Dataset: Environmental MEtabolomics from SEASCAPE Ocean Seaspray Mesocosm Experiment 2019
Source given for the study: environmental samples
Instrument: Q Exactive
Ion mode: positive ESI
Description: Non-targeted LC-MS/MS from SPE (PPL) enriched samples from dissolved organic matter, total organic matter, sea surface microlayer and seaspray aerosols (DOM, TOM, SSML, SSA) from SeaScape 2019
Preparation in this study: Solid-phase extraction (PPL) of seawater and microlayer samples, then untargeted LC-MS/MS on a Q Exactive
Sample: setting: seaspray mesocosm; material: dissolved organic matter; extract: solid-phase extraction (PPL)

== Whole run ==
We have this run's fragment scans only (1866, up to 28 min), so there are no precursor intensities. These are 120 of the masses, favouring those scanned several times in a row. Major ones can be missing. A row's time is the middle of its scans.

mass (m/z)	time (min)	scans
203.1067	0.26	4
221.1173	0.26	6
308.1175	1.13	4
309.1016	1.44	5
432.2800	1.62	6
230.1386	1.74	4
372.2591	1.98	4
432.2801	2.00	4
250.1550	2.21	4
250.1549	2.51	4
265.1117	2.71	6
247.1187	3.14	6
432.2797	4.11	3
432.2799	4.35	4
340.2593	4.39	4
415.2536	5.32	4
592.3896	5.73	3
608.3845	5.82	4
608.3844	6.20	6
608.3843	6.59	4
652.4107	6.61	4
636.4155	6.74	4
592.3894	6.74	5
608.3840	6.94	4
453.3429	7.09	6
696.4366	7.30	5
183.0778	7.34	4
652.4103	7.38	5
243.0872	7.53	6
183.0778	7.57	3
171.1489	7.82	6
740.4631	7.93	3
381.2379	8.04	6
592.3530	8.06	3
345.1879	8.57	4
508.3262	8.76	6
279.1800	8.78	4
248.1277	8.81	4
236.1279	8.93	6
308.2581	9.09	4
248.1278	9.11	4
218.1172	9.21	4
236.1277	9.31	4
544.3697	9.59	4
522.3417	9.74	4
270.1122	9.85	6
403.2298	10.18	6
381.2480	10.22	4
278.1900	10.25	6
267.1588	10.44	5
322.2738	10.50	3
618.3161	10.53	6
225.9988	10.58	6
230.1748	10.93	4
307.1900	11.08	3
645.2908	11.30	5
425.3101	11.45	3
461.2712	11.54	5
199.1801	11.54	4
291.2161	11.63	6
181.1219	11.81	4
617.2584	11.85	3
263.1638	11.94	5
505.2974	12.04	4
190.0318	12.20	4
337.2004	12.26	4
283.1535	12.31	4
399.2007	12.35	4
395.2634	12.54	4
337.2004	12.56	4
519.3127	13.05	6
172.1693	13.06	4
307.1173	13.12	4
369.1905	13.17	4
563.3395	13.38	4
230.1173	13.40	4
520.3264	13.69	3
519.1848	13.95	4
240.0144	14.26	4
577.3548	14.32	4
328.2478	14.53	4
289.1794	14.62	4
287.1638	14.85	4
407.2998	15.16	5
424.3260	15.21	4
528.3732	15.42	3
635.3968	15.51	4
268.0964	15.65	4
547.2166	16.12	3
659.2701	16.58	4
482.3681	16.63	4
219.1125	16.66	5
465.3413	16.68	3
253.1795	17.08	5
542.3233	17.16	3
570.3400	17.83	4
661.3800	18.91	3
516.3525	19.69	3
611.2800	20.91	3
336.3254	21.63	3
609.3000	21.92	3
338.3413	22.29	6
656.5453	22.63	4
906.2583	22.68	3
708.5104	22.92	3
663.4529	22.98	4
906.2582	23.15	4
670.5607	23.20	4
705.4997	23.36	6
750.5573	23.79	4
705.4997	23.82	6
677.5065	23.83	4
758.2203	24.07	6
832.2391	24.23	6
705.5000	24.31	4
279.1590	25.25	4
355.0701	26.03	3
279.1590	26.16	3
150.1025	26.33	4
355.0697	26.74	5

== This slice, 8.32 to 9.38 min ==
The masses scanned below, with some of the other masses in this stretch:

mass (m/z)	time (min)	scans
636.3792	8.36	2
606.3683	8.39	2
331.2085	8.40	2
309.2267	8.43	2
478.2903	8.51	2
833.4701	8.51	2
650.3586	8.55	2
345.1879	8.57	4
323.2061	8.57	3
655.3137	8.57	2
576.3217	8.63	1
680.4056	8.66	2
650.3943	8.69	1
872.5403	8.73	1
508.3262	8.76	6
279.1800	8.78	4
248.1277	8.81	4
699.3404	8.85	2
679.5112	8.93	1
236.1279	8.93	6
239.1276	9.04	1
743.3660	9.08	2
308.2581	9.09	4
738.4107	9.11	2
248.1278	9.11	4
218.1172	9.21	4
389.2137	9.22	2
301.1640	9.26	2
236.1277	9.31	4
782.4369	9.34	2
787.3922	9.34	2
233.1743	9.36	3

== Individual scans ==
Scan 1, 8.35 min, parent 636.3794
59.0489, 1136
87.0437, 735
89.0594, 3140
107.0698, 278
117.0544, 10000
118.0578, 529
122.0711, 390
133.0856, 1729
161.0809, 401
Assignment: Likely COC(=O)COCCOCCOCCOCCOCCOCCOCCOCCOCCOCCOCCOCCO (C27H54O15, [M+NH4]+). (p = 0.74). Class: Carboxylic acids and derivatives.
Possible structures for C27H54O15 [M+NH4]+ (probability):
- COC(=O)COCCOCCOCCOCCOCCOCCOCCOCCOCCOCCOCCOCCO: 0.74
- O=C(O)CCOCCOCCOCCOCCOCCOCCOCCOCCOCCOCCOCCOCCO: 0.06
- other: 0.20
Peaks:
- 161.0809 = C7H13O4+
- 133.0856 = C6H13O3+ from *CCOCCOCCO
- 117.0544 = C5H9O3+
- 89.0594 = C4H9O2+ from *CCOCCO
- 87.0437 = C4H7O2+
- 59.0489 = C3H7O+

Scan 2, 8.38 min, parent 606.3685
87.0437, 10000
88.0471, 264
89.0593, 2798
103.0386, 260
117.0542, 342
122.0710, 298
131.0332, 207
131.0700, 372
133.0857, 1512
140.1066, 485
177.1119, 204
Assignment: C26H56NO14+; most likely C26H52O14 as [M+NH4]+. No structure assigned. (p = 0.99). Class: Carboxylic acids and derivatives.
Possible structures for C26H52O14 [M+NH4]+ (probability):
- CC(=O)OCCOCCOCCOCCOCCOCCOCCOCCOCCOCCOCCOCCO (in silico): 0.23
- other: 0.77
Peaks:
- 133.0857 = C6H13O3+
- 89.0593 = C4H9O2+
- 87.0437 = C4H7O2+

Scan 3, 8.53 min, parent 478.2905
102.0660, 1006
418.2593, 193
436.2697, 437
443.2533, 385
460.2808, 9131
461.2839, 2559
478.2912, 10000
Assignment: C25H40N3O6+; most likely C25H39N3O6 as [M+H]+. No structure assigned. (p = 0.88).
Peaks:
- 478.2912 = C25H40N3O6+ precursor
- 460.2808 = C25H38N3O5+ (loss of H2O)
- 443.2533 = C25H35N2O5+ (loss of H2O + NH3)
- 436.2697 = C24H38NO6+ (loss of CH2N2)
- 102.0660 = C3H8N3O+

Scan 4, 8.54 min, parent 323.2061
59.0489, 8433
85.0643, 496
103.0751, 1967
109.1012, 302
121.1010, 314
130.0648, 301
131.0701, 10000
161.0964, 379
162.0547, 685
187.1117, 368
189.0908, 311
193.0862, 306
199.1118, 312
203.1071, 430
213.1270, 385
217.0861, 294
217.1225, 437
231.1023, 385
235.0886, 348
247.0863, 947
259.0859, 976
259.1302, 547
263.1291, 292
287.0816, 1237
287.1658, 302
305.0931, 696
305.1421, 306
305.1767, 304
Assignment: C15H31O7+; most likely C15H30O7 as [M+H]+. No structure assigned. (p = 0.85).
Possible structures for C15H30O7 [M+H]+ (probability):
- CC(O)COC(C)COC(C)COC(C)COC(C)C(=O)O (in silico): 0.14
- other: 0.86
Peaks:
- 131.0701 = C6H11O3+ (loss of C9H20O4)
- 103.0751 = C5H11O2+
- 85.0643 = C5H9O+
- 59.0489 = C3H7O+

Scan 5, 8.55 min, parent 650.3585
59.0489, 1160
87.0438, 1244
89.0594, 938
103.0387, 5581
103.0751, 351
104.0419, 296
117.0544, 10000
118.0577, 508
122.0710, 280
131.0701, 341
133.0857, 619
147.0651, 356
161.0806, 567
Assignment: Likely COC(=O)COCCOCCOCCOCCOCCOCCOCCOCCOCCOCCOCCOCC(=O)O (C27H52O16, [M+NH4]+). (p = 0.71).
Possible structures for C27H52O16 [M+NH4]+ (probability):
- COC(=O)COCCOCCOCCOCCOCCOCCOCCOCCOCCOCCOCCOCC(=O)O: 0.71
- other: 0.29
Peaks:
- 161.0806 = C7H13O4+ from *CCOCCOCC(=O)OC
- 133.0857 = C6H13O3+
- 117.0544 = C5H9O3+ from *CCOCC(=O)OC
- 103.0387 = C4H7O3+
- 89.0594 = C4H9O2+
- 87.0438 = C4H7O2+
- 59.0489 = C3H7O+

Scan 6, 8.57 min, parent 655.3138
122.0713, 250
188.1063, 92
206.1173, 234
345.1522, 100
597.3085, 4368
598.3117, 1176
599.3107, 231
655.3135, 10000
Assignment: Elutes with scan 5, and together they fit one molecule, C27H52O16, as [M+NH4]+ there and [M+Na]+ here. Tentatively COC(=O)COCCOCCOCCOCCOCCOCCOCCOCCOCCOCCOCCOCC(=O)O (C27H52O16, [M+Na]+). Another ion of the same compound would help confirm this. (p = 0.65)

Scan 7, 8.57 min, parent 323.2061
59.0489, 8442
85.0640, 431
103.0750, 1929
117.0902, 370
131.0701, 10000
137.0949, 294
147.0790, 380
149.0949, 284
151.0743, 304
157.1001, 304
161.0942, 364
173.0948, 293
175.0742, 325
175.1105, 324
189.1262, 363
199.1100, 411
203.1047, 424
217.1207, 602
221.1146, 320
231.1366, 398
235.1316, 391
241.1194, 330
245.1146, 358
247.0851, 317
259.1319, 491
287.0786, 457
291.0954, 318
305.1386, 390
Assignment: C15H31O7+; most likely C15H30O7 as [M+H]+. No structure assigned. (p = 0.85).
Possible structures for C15H30O7 [M+H]+ (probability):
- CC(O)COC(C)COC(C)COC(C)COC(C)C(=O)O (in silico): 0.14
- other: 0.86
Peaks:
- 131.0701 = C6H11O3+ (loss of C9H20O4)
- 103.0750 = C5H11O2+
- 85.0640 = C5H9O+
- 59.0489 = C3H7O+

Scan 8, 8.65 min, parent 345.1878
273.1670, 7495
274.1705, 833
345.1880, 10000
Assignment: Appears at about the same time as scan 4, and together they fit one molecule, C15H30O7, as [M+H]+ there and [M+Na]+ here. So this ion is probably C15H30NaO7+.
Possible structures for C15H30O7 [M+Na]+ (probability):
- CC(O)COC(C)COC(C)COC(C)COCCC(=O)O: 0.22
- CC(O)COC(C)COC(C)COC(C)COC(C)C(=O)O (in silico): 0.12
- CCCCOCCOCCOCCOCCOCCC(=O)O: 0.07
- other: 0.59
Peaks:
- 345.1880 = C15H30NaO7+ precursor
- 273.1670 = C12H26NaO5+ (loss of C3H4O2)

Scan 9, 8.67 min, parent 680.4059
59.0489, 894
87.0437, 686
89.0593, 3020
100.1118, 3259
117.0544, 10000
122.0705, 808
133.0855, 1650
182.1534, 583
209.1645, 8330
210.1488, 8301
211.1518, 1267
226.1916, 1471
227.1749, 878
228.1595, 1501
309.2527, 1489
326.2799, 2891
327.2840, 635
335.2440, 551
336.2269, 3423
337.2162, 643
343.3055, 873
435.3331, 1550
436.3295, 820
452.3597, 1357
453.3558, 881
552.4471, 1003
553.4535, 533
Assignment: Best ion formula, uncertain: C29H62NO16+. (p = 0.85).
Peaks:
- 453.3558 = C27H49O5+
- 435.3331 = C26H45NO4+•
- 337.2162 = C23H29O2+
- 228.1595 = C12H22NO3+
- 210.1488 = C12H20NO2+
- 182.1534 = C11H20NO+
- 133.0855 = C6H13O3+
- 117.0544 = C5H9O3+
- 89.0593 = C4H9O2+
- 87.0437 = C4H7O2+
- 59.0489 = C3H7O+

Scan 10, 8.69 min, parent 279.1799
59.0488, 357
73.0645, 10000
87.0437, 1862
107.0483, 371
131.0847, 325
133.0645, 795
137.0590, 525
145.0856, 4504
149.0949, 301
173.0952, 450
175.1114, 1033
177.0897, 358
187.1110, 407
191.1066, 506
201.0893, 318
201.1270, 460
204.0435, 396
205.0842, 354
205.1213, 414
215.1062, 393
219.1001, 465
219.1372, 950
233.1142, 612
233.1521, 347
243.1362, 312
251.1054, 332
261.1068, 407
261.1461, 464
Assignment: C13H27O6+; most likely C13H26O6 as [M+H]+. No structure assigned. (p = 0.85).
Peaks:
- 191.1066 = C12H15O2+
- 175.1114 = C12H15O+
- 145.0856 = C7H13O3+ (loss of C6H14O3)
- 137.0590 = C8H9O2+
- 133.0645 = C9H9O+
- 87.0437 = C4H7O2+ (loss of C9H20O4)
- 73.0645 = C4H9O+

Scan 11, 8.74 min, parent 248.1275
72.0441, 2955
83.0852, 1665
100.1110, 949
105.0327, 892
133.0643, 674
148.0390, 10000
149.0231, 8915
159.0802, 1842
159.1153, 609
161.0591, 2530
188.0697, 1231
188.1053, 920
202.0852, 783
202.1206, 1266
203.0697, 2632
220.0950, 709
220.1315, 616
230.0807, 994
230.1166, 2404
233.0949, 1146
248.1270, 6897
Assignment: Tentatively 2-(cyclohexylcarbamoyl)benzoic acid, O=C(O)c1ccccc1C(=O)NC1CCCCC1 (C14H17NO3, [M+H]+). (p = 0.63).
Possible structures for C14H17NO3 [M+H]+ (probability):
- 2-(cyclohexylcarbamoyl)benzoic acid, O=C(O)c1ccccc1C(=O)NC1CCCCC1: 0.63
- other: 0.37
Peaks:
- 248.1270 = C14H18NO3+ precursor
- 230.1166 = C14H16NO2+ (loss of H2O)
- 203.0697 = C12H11O3+ (loss of C2H7N)
- 202.0852 = C12H12NO2+ (loss of C2H6O)
- 188.0697 = C11H10NO2+ (loss of C3H8O)
- 161.0591 = C10H9O2+ (loss of C4H9NO)
- 159.0802 = C11H11O+ (loss of C3H7NO2)
- 149.0231 = C8H5O3+ (loss of C6H13N)
- 148.0390 = C8H6NO2+ (loss of C6H12O)
- 133.0643 = C9H9O+ (loss of C5H9NO2)
- 105.0327 = C7H5O+ (loss of C7H13NO2)
- 100.1110 = C6H14N+ (loss of C8H4O3)
- 83.0852 = C6H11+ (loss of C8H7NO3)
- 72.0441 = C3H6NO+ (loss of C11H12O2)

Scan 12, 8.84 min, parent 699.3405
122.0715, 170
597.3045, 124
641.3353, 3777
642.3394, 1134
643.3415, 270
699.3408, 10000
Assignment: C29H56NaO17+; most likely C29H56O17 as [M+Na]+. No structure assigned. A better scan would help confirm this. (p = 0.77).
Possible structures for C29H56O17 [M+Na]+ (probability):
- COC(=O)COCCOCCOCCOCCOCCOCCOCCOCCOCCOCCOCCOCCOCC(=O)O: 0.32
- other: 0.68

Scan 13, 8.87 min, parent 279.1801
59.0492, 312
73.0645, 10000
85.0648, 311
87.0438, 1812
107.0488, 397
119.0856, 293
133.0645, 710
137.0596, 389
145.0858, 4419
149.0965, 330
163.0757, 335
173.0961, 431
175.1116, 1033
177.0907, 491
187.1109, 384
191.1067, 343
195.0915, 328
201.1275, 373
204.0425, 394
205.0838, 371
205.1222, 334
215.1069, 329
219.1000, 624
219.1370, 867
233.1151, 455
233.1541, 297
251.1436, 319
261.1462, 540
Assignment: C13H27O6+; most likely C13H26O6 as [M+H]+. No structure assigned. (p = 0.85).
Peaks:
- 177.0907 = C11H13O2+
- 175.1116 = C12H15O+
- 145.0858 = C7H13O3+ (loss of C6H14O3)
- 133.0645 = C9H9O+
- 87.0438 = C4H7O2+ (loss of C9H20O4)
- 73.0645 = C4H9O+

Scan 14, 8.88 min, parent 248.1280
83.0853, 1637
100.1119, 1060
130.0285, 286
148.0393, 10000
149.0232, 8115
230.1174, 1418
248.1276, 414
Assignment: Likely 2-(cyclohexylcarbamoyl)benzoic acid, O=C(O)c1ccccc1C(=O)NC1CCCCC1 (C14H17NO3, [M+H]+). (p = 0.76). Class: Benzene and substituted derivatives.
Possible structures for C14H17NO3 [M+H]+ (probability):
- 2-(cyclohexylcarbamoyl)benzoic acid, O=C(O)c1ccccc1C(=O)NC1CCCCC1: 0.76
- other: 0.24
Peaks:
- 248.1276 = C14H18NO3+ precursor
- 230.1174 = C14H16NO2+ (loss of H2O)
- 149.0232 = C8H5O3+ from *C(=O)c1ccccc1C(=O)O
- 148.0393 = C8H6NO2+ (loss of C6H12O)
- 100.1119 = C6H14N+ from *NC1CCCCC1
- 83.0853 = C6H11+ from *C1CCCCC1

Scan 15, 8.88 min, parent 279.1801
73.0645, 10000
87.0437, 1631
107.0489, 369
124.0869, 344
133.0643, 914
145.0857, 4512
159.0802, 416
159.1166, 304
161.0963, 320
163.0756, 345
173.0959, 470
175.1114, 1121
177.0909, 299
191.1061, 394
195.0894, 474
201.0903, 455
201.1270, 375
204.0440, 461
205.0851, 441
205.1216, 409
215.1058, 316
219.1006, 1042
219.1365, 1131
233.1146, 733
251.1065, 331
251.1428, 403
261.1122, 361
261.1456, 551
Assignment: C13H27O6+; most likely C13H26O6 as [M+H]+. No structure assigned. (p = 0.85).
Peaks:
- 175.1114 = C12H15O+
- 145.0857 = C7H13O3+ (loss of C6H14O3)
- 133.0643 = C9H9O+
- 87.0437 = C4H7O2+ (loss of C9H20O4)
- 73.0645 = C4H9O+

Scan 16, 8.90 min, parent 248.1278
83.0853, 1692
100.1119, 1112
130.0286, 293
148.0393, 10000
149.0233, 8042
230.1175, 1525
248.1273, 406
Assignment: Likely 2-(cyclohexylcarbamoyl)benzoic acid, O=C(O)c1ccccc1C(=O)NC1CCCCC1 (C14H17NO3, [M+H]+). (p = 0.76). Class: Benzene and substituted derivatives.
Possible structures for C14H17NO3 [M+H]+ (probability):
- 2-(cyclohexylcarbamoyl)benzoic acid, O=C(O)c1ccccc1C(=O)NC1CCCCC1: 0.76
- other: 0.24
Peaks:
- 248.1273 = C14H18NO3+ precursor
- 230.1175 = C14H16NO2+ (loss of H2O)
- 149.0233 = C8H5O3+ from *C(=O)c1ccccc1C(=O)O
- 148.0393 = C8H6NO2+ (loss of C6H12O)
- 100.1119 = C6H14N+ from *NC1CCCCC1
- 83.0853 = C6H11+ from *C1CCCCC1

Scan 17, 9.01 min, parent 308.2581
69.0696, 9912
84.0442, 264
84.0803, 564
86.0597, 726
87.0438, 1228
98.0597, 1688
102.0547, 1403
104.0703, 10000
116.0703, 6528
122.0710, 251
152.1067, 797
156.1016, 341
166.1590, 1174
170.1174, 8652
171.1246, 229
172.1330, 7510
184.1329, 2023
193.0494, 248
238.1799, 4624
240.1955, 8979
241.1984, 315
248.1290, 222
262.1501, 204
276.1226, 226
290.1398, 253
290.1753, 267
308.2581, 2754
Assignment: The ion is C19H34NO2+. (p = 1.00).
Peaks:
- 308.2581 = C19H34NO2+ precursor
- 240.1955 = C14H26NO2+ (loss of C5H8)
- 238.1799 = C14H24NO2+ (loss of C5H10)
- 184.1329 = C10H18NO2+ (loss of C9H16)
- 172.1330 = C9H18NO2+ (loss of C10H16)
- 170.1174 = C9H16NO2+ (loss of C10H18)
- 166.1590 = C11H20N+ (loss of C8H14O2)
- 152.1067 = C9H14NO+ (loss of C10H20O)
- 116.0703 = C5H10NO2+ (loss of C14H24)
- 104.0703 = C4H10NO2+
- 102.0547 = C4H8NO2+
- 98.0597 = C5H8NO+
- 87.0438 = C4H7O2+
- 86.0597 = C4H8NO+
- 84.0803 = C5H10N+
- 69.0696 = C5H9+

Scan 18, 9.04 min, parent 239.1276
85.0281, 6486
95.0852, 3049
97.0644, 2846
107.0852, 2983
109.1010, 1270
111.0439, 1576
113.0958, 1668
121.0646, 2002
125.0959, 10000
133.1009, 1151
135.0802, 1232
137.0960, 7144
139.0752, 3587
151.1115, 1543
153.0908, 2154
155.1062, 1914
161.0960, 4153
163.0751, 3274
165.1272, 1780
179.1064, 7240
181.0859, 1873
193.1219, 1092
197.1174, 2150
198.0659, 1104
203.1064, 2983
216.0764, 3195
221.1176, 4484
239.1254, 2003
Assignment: C13H19O4+; most likely C13H18O4 as [M+H]+. No structure assigned. (p = 0.94).
Peaks:
- 239.1254 = C13H19O4+ precursor
- 221.1176 = C13H17O3+ (loss of H2O)
- 203.1064 = C13H15O2+ (loss of 2 H2O)
- 197.1174 = C11H17O3+ (loss of C2H2O)
- 193.1219 = C12H17O2+ (loss of CH2O2)
- 181.0859 = C10H13O3+ (loss of C3H6O)
- 179.1064 = C11H15O2+ (loss of C2H4O2)
- 165.1272 = C11H17O+ (loss of C2H2O3)
- 163.0751 = C10H11O2+ (loss of C3H8O2)
- 161.0960 = C11H13O+ (loss of C2H6O3)
- 155.1062 = C9H15O2+ (loss of C4H4O2)
- 153.0908 = C9H13O2+ (loss of C4H6O2)
- 151.1115 = C10H15O+ (loss of C3H4O3)
- 139.0752 = C8H11O2+ (loss of C5H8O2)
- 137.0960 = C9H13O+ (loss of C4H6O3)
- 135.0802 = C9H11O+ (loss of C4H8O3)
- 133.1009 = C10H13+ (loss of C3H6O4)
- 125.0959 = C8H13O+ (loss of C5H6O3)
- 121.0646 = C8H9O+ (loss of C5H10O3)
- 113.0958 = C7H13O+ (loss of C6H6O3)
- 111.0439 = C6H7O2+ (loss of C7H12O2)
- 109.1010 = C8H13+ (loss of C5H6O4)
- 107.0852 = C8H11+ (loss of C5H8O4)
- 97.0644 = C6H9O+ (loss of C7H10O3)
- 95.0852 = C7H11+ (loss of C6H8O4)
- 85.0281 = C4H5O2+ (loss of C9H14O2)

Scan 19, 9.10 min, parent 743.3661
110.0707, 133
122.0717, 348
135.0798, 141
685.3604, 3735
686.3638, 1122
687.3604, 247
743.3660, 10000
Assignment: C31H60NaO18+; most likely C31H60O18 as [M+Na]+. No structure assigned. (p = 0.92) Class: Carboxylic acids and derivatives. Another ion of the same compound would help confirm this.

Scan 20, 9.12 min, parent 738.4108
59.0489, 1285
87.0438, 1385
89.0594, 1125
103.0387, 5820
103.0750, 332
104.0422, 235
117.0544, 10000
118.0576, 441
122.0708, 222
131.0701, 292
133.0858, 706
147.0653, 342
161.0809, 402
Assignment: Comes out with scan 19, and together they fit one molecule, C31H60O18, as [M+Na]+ there and [M+NH4]+ here. Tentatively COC(=O)COCCOCCOCCOCCOCCOCCOCCOCCOCCOCCOCCOCCOCCOCC(=O)O (C31H60O18, [M+NH4]+). (p = 0.54).
Possible structures for C31H60O18 [M+NH4]+ (probability):
- COC(=O)COCCOCCOCCOCCOCCOCCOCCOCCOCCOCCOCCOCCOCCOCC(=O)O: 0.54
- other: 0.46
Peaks:
- 161.0809 = C7H13O4+
- 133.0858 = C6H13O3+
- 117.0544 = C5H9O3+
- 103.0387 = C4H7O3+
- 89.0594 = C4H9O2+
- 87.0438 = C4H7O2+
- 59.0489 = C3H7O+

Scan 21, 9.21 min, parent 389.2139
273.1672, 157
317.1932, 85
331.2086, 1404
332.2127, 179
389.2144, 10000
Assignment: C17H34NaO8+; most likely C17H34O8 as [M+Na]+. No structure assigned. (p = 0.99).
Possible structures for C17H34O8 [M+Na]+ (probability):
- CC(O)COC(C)COC(C)COC(C)COC(C)COCC(=O)O (in silico): 0.09
- CC(CO)OCC(C)OCC(C)OCC(C)OCC(C)OCC(=O)O (in silico): 0.07
- other: 0.84
Peaks:
- 389.2144 = C17H34NaO8+ precursor
- 331.2086 = C15H32NaO6+ (loss of C2H2O2)
- 317.1932 = C14H30NaO6+ (loss of C3H4O2)
- 273.1672 = C12H26NaO5+ (loss of C5H8O3)

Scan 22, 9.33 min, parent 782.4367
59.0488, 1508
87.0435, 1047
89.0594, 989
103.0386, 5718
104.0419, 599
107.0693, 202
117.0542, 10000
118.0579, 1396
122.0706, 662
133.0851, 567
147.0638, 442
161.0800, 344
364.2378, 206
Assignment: Tentatively COC(=O)COCCOCCOCCOCCOCCOCCOCCOCCOCCOCCOCCOCCOCCOCCOCC(=O)O (C33H64O19, [M+NH4]+). (p = 0.64).
Possible structures for C33H64O19 [M+NH4]+ (probability):
- COC(=O)COCCOCCOCCOCCOCCOCCOCCOCCOCCOCCOCCOCCOCCOCCOCC(=O)O: 0.64
- other: 0.36
Peaks:
- 133.0851 = C6H13O3+
- 117.0542 = C5H9O3+
- 103.0386 = C4H7O3+
- 89.0594 = C4H9O2+
- 87.0435 = C4H7O2+
- 59.0488 = C3H7O+

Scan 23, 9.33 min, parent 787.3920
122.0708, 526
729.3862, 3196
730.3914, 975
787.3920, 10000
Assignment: Elutes with scan 22, and together they fit one molecule, C33H64O19, as [M+NH4]+ there and [M+Na]+ here. Tentatively COC(=O)COCCOCCOCCOCCOCCOCCOCCOCCOCCOCCOCCOCCOCCOCCOCC(=O)O (C33H64O19, [M+Na]+). Another ion of the same compound would help confirm this. (p = 0.60).
Peaks:
- 787.3920 = C33H64NaO19+ precursor
- 729.3862 = C31H62NaO17+ (loss of C2H2O2)

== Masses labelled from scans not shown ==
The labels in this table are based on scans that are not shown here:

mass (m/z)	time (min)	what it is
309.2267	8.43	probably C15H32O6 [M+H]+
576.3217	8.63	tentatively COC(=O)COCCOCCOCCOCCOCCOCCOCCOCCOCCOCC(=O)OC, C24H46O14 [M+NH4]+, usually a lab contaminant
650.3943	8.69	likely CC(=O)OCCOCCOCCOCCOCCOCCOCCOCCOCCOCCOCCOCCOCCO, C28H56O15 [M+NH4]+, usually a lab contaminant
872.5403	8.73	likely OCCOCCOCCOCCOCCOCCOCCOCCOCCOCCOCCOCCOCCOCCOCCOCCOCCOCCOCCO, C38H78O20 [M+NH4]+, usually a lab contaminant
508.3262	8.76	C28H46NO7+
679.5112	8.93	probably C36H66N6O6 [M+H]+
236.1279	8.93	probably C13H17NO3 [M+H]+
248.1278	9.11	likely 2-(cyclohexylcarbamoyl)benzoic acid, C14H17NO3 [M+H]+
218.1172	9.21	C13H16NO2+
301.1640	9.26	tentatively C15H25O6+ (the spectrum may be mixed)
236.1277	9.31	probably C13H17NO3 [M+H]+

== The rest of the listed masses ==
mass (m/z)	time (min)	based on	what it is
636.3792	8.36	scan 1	likely COC(=O)COCCOCCOCCOCCOCCOCCOCCOCCOCCOCCOCCOCCO, C27H54O15 [M+NH4]+, usually a lab contaminant
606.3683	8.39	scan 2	probably C26H52O14 [M+NH4]+
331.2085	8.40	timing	probably [M+Na]+ of the molecule that gives 309.2267 (C15H32O6)
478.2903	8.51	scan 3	probably C25H39N3O6 [M+H]+
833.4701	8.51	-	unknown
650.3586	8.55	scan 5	likely COC(=O)COCCOCCOCCOCCOCCOCCOCCOCCOCCOCCOCCOCC(=O)O, C27H52O16 [M+NH4]+, usually a lab contaminant
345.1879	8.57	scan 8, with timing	probably [M+Na]+ of the molecule that gives 323.2061 (C15H30O7)
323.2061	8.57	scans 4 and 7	probably C15H30O7 [M+H]+
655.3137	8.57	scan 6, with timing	probably [M+Na]+ of the molecule that gives 650.3586 (C27H52O16), usually a lab contaminant
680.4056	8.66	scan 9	tentatively C29H62NO16+, in a PEG-type series, so probably a contaminant
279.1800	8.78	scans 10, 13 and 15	probably C13H26O6 [M+H]+
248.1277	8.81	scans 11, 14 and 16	likely 2-(cyclohexylcarbamoyl)benzoic acid, C14H17NO3 [M+H]+
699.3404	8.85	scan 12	probably C29H56O17 [M+Na]+, in a PEG-type series, so probably a contaminant
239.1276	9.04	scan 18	probably C13H18O4 [M+H]+
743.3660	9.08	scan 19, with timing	probably [M+Na]+ of the molecule that gives 738.4107 (C31H60O18), usually a lab contaminant
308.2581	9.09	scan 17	C19H34NO2+
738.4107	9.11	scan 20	tentatively COC(=O)COCCOCCOCCOCCOCCOCCOCCOCCOCCOCCOCCOCCOCCOCC(=O)O, C31H60O18 [M+NH4]+, usually a lab contaminant
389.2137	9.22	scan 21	probably C17H34O8 [M+Na]+
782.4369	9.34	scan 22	tentatively COC(=O)COCCOCCOCCOCCOCCOCCOCCOCCOCCOCCOCCOCCOCCOCCOCC(=O)O, C33H64O19 [M+NH4]+, usually a lab contaminant
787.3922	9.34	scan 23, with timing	probably [M+Na]+ of the molecule that gives 782.4369 (C33H64O19), usually a lab contaminant
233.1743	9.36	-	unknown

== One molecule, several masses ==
- At 8.43 min, 2 masses probably come from one molecule, C15H32O6: 309.2267 [M+H]+ and 331.2085 [M+Na]+.
- At 8.55 min, 2 masses probably come from one molecule, likely COC(=O)COCCOCCOCCOCCOCCOCCOCCOCCOCCOCCOCCOCC(=O)O (C27H52O16), usually a lab contaminant: 650.3586 [M+NH4]+ and 655.3137 [M+Na]+.
- At 8.57 min, 2 masses probably come from one molecule, C15H30O7: 323.2061 [M+H]+ and 345.1879 [M+Na]+.
- At 9.11 min, 2 masses probably come from one molecule, tentatively COC(=O)COCCOCCOCCOCCOCCOCCOCCOCCOCCOCCOCCOCCOCCOCC(=O)O (C31H60O18), usually a lab contaminant: 738.4107 [M+NH4]+ and 743.3660 [M+Na]+.
- At 9.34 min, 2 masses probably come from one molecule, tentatively COC(=O)COCCOCCOCCOCCOCCOCCOCCOCCOCCOCCOCCOCCOCCOCCOCC(=O)O (C33H64O19), usually a lab contaminant: 782.4369 [M+NH4]+ and 787.3922 [M+Na]+.